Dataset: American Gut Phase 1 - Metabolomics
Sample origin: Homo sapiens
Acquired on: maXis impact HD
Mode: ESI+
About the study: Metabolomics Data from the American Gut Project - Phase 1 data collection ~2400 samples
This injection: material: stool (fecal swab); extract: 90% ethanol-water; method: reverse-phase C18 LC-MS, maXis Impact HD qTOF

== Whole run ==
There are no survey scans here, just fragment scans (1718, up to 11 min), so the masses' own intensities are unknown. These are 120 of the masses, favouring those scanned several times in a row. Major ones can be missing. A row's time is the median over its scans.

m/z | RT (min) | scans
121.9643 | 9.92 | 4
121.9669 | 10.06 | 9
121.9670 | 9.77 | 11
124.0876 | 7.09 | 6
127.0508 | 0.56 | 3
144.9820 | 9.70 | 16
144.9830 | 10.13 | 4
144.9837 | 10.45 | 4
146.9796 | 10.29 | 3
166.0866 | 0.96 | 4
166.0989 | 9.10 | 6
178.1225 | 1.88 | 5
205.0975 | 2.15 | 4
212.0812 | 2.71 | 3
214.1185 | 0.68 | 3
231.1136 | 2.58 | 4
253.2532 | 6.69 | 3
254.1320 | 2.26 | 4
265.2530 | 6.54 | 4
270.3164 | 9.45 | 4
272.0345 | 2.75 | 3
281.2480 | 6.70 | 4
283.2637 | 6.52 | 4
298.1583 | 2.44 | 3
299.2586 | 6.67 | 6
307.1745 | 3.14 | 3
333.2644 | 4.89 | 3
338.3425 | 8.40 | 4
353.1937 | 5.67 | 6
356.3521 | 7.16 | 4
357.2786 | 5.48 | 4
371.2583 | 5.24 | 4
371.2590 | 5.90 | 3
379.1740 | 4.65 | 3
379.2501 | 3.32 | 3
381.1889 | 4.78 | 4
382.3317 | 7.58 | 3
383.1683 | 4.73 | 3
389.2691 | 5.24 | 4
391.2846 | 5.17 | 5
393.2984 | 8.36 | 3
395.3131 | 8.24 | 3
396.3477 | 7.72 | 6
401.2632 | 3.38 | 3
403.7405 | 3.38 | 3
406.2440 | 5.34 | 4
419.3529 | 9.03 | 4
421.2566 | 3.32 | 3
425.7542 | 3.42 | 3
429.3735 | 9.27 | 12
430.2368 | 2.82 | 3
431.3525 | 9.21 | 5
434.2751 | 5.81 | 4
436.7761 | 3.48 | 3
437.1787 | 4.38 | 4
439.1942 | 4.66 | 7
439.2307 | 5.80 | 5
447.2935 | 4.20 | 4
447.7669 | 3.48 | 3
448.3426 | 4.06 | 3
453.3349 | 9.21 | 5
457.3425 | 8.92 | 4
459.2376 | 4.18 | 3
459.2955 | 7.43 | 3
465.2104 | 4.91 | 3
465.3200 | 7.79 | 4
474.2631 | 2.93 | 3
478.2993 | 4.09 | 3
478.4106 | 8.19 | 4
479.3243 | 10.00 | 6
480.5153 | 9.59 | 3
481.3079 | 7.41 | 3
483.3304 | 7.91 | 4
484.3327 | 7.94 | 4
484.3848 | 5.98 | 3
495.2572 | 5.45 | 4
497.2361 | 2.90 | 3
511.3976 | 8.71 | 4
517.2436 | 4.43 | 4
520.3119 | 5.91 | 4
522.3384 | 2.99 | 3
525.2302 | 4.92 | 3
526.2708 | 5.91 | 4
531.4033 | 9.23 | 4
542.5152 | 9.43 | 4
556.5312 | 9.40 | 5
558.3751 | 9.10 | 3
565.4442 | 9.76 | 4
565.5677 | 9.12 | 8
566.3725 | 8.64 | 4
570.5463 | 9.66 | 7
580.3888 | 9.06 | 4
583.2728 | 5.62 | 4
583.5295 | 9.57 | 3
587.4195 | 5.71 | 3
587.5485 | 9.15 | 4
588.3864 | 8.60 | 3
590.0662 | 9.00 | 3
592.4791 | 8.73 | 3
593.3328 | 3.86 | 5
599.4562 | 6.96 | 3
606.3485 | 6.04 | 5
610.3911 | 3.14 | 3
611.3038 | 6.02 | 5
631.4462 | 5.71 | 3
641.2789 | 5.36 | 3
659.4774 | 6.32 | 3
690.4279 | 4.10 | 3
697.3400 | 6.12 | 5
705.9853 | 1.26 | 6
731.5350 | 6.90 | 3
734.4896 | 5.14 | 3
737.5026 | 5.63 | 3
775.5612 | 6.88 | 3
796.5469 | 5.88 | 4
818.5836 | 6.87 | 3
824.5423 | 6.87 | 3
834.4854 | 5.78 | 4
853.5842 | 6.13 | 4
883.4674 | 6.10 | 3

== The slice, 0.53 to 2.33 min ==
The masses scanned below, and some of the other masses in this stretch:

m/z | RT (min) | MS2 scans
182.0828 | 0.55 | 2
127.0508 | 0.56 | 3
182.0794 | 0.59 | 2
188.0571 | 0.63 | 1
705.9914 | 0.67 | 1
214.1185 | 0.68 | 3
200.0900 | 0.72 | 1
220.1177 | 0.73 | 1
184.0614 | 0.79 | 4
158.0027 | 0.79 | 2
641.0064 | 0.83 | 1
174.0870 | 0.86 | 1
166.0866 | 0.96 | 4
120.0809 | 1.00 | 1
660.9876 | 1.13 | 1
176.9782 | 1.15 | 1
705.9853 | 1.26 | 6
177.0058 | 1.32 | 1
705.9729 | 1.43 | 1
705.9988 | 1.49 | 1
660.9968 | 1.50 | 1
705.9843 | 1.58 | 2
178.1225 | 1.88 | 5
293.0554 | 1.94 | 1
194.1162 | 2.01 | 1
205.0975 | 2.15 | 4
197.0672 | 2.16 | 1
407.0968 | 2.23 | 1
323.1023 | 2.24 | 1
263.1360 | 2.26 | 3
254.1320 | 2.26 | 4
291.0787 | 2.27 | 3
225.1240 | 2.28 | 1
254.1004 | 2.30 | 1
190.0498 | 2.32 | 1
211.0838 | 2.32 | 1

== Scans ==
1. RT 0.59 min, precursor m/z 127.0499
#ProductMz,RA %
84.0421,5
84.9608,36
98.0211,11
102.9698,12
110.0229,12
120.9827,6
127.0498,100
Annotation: Ion formula probably C5H7N2O2+. A better scan would help confirm this.

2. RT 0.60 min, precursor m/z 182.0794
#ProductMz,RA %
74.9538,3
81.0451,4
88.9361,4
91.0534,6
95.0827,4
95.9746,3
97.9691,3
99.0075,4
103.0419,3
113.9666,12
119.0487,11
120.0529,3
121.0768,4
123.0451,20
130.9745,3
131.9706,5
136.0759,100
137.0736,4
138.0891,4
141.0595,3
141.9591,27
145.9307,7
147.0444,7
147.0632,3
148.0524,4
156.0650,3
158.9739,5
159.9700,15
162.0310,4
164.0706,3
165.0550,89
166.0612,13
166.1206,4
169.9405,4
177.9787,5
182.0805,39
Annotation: Small ions: 136.0759 C8H10NO+, 91.0534 C7H7+.

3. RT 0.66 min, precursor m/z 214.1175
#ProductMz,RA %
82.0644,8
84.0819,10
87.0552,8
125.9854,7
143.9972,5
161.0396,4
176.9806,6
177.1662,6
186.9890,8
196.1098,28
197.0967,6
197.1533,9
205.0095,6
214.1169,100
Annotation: Ion formula probably C9H16N3O3+. A better scan would help confirm this.

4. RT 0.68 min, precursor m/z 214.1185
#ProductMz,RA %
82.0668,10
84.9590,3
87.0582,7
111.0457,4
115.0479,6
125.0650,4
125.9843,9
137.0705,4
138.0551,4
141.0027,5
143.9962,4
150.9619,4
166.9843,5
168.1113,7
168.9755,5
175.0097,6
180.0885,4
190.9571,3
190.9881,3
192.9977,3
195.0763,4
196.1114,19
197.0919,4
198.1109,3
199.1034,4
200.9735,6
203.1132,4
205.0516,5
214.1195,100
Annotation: Ion formula probably C9H16N3O3+.

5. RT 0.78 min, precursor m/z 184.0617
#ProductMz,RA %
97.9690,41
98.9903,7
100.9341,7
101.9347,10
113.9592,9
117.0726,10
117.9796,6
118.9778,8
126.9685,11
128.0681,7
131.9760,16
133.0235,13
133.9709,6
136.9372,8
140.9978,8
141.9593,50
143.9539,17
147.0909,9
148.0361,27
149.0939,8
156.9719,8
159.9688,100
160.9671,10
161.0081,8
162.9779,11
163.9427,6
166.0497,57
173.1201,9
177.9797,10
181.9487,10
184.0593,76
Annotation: Neutral losses: H2O to 166.0497.

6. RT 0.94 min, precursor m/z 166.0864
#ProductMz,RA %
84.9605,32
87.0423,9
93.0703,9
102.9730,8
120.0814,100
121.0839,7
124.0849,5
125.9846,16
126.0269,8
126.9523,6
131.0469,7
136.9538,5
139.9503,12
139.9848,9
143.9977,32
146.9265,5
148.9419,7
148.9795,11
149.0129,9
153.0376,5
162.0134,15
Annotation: Composition C9H12NO2+; not identified further. A better scan would help confirm this.

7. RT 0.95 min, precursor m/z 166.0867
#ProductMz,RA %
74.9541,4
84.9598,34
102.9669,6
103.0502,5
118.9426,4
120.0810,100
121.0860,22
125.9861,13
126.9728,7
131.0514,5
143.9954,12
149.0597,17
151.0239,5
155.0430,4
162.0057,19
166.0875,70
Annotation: Neutral losses: NH3 to 149.0597, CH2O2 to 120.0810. Small ions: 120.0810 C8H10N+.

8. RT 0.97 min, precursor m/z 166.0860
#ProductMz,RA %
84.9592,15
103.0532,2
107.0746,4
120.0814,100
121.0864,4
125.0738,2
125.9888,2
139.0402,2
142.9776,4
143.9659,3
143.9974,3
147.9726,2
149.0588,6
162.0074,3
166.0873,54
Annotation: Best structure, with high confidence: Phenylalanine, NC(Cc1ccccc1)C(=O)O (C9H11NO2, [M+H]+). A better scan would help confirm this. Confidence 0.92.
Candidates for C9H11NO2 [M+H]+, with the chance of each:
- 0.92 Phenylalanine, NC(Cc1ccccc1)C(=O)O
- 0.08 something else
Peak assignments:
- 166.0873 precursor
- 149.0588 C9H9O2+
- 120.0814 C8H10N+ phenylalanine immonium

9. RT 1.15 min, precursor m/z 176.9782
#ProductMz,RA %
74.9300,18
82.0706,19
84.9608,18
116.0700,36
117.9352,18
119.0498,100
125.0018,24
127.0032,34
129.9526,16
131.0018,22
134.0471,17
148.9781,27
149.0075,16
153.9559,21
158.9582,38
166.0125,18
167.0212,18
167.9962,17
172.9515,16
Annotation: No confident match or formula.

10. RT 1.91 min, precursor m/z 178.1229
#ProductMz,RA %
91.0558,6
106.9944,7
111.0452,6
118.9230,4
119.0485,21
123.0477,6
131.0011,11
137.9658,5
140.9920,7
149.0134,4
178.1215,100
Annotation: Composition C11H16NO+; not identified further.

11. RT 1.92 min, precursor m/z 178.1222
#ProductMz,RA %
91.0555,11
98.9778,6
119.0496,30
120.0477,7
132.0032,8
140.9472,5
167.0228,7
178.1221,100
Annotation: Composition C11H16NO+; not identified further. A better scan would help confirm this.

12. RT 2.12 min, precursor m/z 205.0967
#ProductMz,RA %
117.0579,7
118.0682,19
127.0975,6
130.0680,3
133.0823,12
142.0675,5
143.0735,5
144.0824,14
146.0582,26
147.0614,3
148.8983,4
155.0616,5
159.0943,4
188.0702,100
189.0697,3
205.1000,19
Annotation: Likely Tryptophan, NC(Cc1c[nH]c2ccccc12)C(=O)O (C11H12N2O2, [M+H]+). A better scan would help confirm this. Confidence 0.84.
Candidates for C11H12N2O2 [M+H]+, with the chance of each:
- 0.84 Tryptophan, NC(Cc1c[nH]c2ccccc12)C(=O)O
- 0.16 something else
Peak assignments:
- 188.0702 C11H10NO2+

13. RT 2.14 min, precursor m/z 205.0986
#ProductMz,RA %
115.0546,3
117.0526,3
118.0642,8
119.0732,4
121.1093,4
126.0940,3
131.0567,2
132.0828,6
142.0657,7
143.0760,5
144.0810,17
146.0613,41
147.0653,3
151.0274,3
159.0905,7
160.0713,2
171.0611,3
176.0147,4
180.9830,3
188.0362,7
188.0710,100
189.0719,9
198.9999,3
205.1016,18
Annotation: Neutral losses: NH3 to 188.0710. Small ions: 144.0810 C10H10N+, 142.0657 C10H8N+.

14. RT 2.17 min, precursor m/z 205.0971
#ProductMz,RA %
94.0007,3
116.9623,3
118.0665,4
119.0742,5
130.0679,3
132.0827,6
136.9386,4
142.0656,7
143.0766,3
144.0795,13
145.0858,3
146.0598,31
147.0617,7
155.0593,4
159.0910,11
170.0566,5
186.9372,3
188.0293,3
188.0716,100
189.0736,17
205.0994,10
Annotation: Composition C11H13N2O2+; not identified further. A better scan would help confirm this.

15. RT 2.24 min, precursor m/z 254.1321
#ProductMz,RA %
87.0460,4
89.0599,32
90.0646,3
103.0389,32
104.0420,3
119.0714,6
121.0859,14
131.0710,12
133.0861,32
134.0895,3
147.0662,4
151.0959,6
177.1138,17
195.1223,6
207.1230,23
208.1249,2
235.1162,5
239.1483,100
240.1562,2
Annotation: No annotation.

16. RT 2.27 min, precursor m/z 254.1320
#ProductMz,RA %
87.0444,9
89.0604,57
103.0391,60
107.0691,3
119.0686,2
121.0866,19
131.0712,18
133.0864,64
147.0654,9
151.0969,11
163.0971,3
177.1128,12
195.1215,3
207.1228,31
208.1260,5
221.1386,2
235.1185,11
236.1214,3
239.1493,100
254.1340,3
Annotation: No confident match or formula.

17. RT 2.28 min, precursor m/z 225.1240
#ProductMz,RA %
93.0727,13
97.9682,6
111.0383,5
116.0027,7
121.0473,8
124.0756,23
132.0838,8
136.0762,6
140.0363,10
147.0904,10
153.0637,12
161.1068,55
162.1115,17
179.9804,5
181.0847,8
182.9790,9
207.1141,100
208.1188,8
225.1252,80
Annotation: Neutral losses: H2O to 207.1141, CH2O2 + H2O to 161.1068. Small ions: 161.1068 C10H13N2+, 136.0762 C8H10NO+.

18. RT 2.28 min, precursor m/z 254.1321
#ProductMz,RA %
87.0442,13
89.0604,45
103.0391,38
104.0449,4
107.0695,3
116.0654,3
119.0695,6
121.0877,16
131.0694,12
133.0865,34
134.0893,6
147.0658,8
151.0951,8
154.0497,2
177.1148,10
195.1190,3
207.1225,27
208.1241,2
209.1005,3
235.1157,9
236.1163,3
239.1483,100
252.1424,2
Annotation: Small ions: 119.0695 C5H11O3+.

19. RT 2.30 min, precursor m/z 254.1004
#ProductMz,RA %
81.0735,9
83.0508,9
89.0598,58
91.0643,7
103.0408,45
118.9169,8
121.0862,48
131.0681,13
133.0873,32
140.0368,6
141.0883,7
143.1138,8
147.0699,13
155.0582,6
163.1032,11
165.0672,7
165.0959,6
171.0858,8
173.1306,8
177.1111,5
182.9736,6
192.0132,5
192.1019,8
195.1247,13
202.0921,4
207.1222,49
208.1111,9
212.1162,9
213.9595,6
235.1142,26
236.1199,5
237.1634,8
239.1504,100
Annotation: Small ions: 121.0862 C5H13O3+, 89.0598 C4H9O2+.

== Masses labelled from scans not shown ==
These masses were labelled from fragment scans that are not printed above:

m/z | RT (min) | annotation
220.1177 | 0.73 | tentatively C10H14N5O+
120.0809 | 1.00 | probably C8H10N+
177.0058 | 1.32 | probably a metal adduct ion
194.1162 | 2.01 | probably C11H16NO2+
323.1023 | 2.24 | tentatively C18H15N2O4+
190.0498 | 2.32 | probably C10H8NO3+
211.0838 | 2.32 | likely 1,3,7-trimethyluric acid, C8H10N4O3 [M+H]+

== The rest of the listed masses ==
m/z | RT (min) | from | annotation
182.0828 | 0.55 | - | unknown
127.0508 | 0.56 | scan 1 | tentatively C5H7N2O2+
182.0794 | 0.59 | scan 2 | unknown
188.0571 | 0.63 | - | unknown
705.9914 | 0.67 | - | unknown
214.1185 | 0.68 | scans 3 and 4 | tentatively C9H16N3O3+
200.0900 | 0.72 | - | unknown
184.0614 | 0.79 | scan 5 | unknown
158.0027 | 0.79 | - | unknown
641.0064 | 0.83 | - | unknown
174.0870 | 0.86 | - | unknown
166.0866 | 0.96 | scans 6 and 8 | likely Phenylalanine, C9H11NO2 [M+H]+
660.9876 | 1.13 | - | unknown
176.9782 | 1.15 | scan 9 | unknown
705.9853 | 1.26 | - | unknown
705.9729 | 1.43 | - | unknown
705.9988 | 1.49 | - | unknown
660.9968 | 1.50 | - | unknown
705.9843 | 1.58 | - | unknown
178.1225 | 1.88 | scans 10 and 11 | probably C11H16NO+
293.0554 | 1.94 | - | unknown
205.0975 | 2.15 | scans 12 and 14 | likely Tryptophan, C11H12N2O2 [M+H]+
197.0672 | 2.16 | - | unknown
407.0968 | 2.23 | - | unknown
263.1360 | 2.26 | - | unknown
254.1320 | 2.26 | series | likely a PEG-type polymer or detergent, in a series 44.026 Da apart in neutral mass
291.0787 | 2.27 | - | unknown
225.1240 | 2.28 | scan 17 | unknown
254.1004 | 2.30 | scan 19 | unknown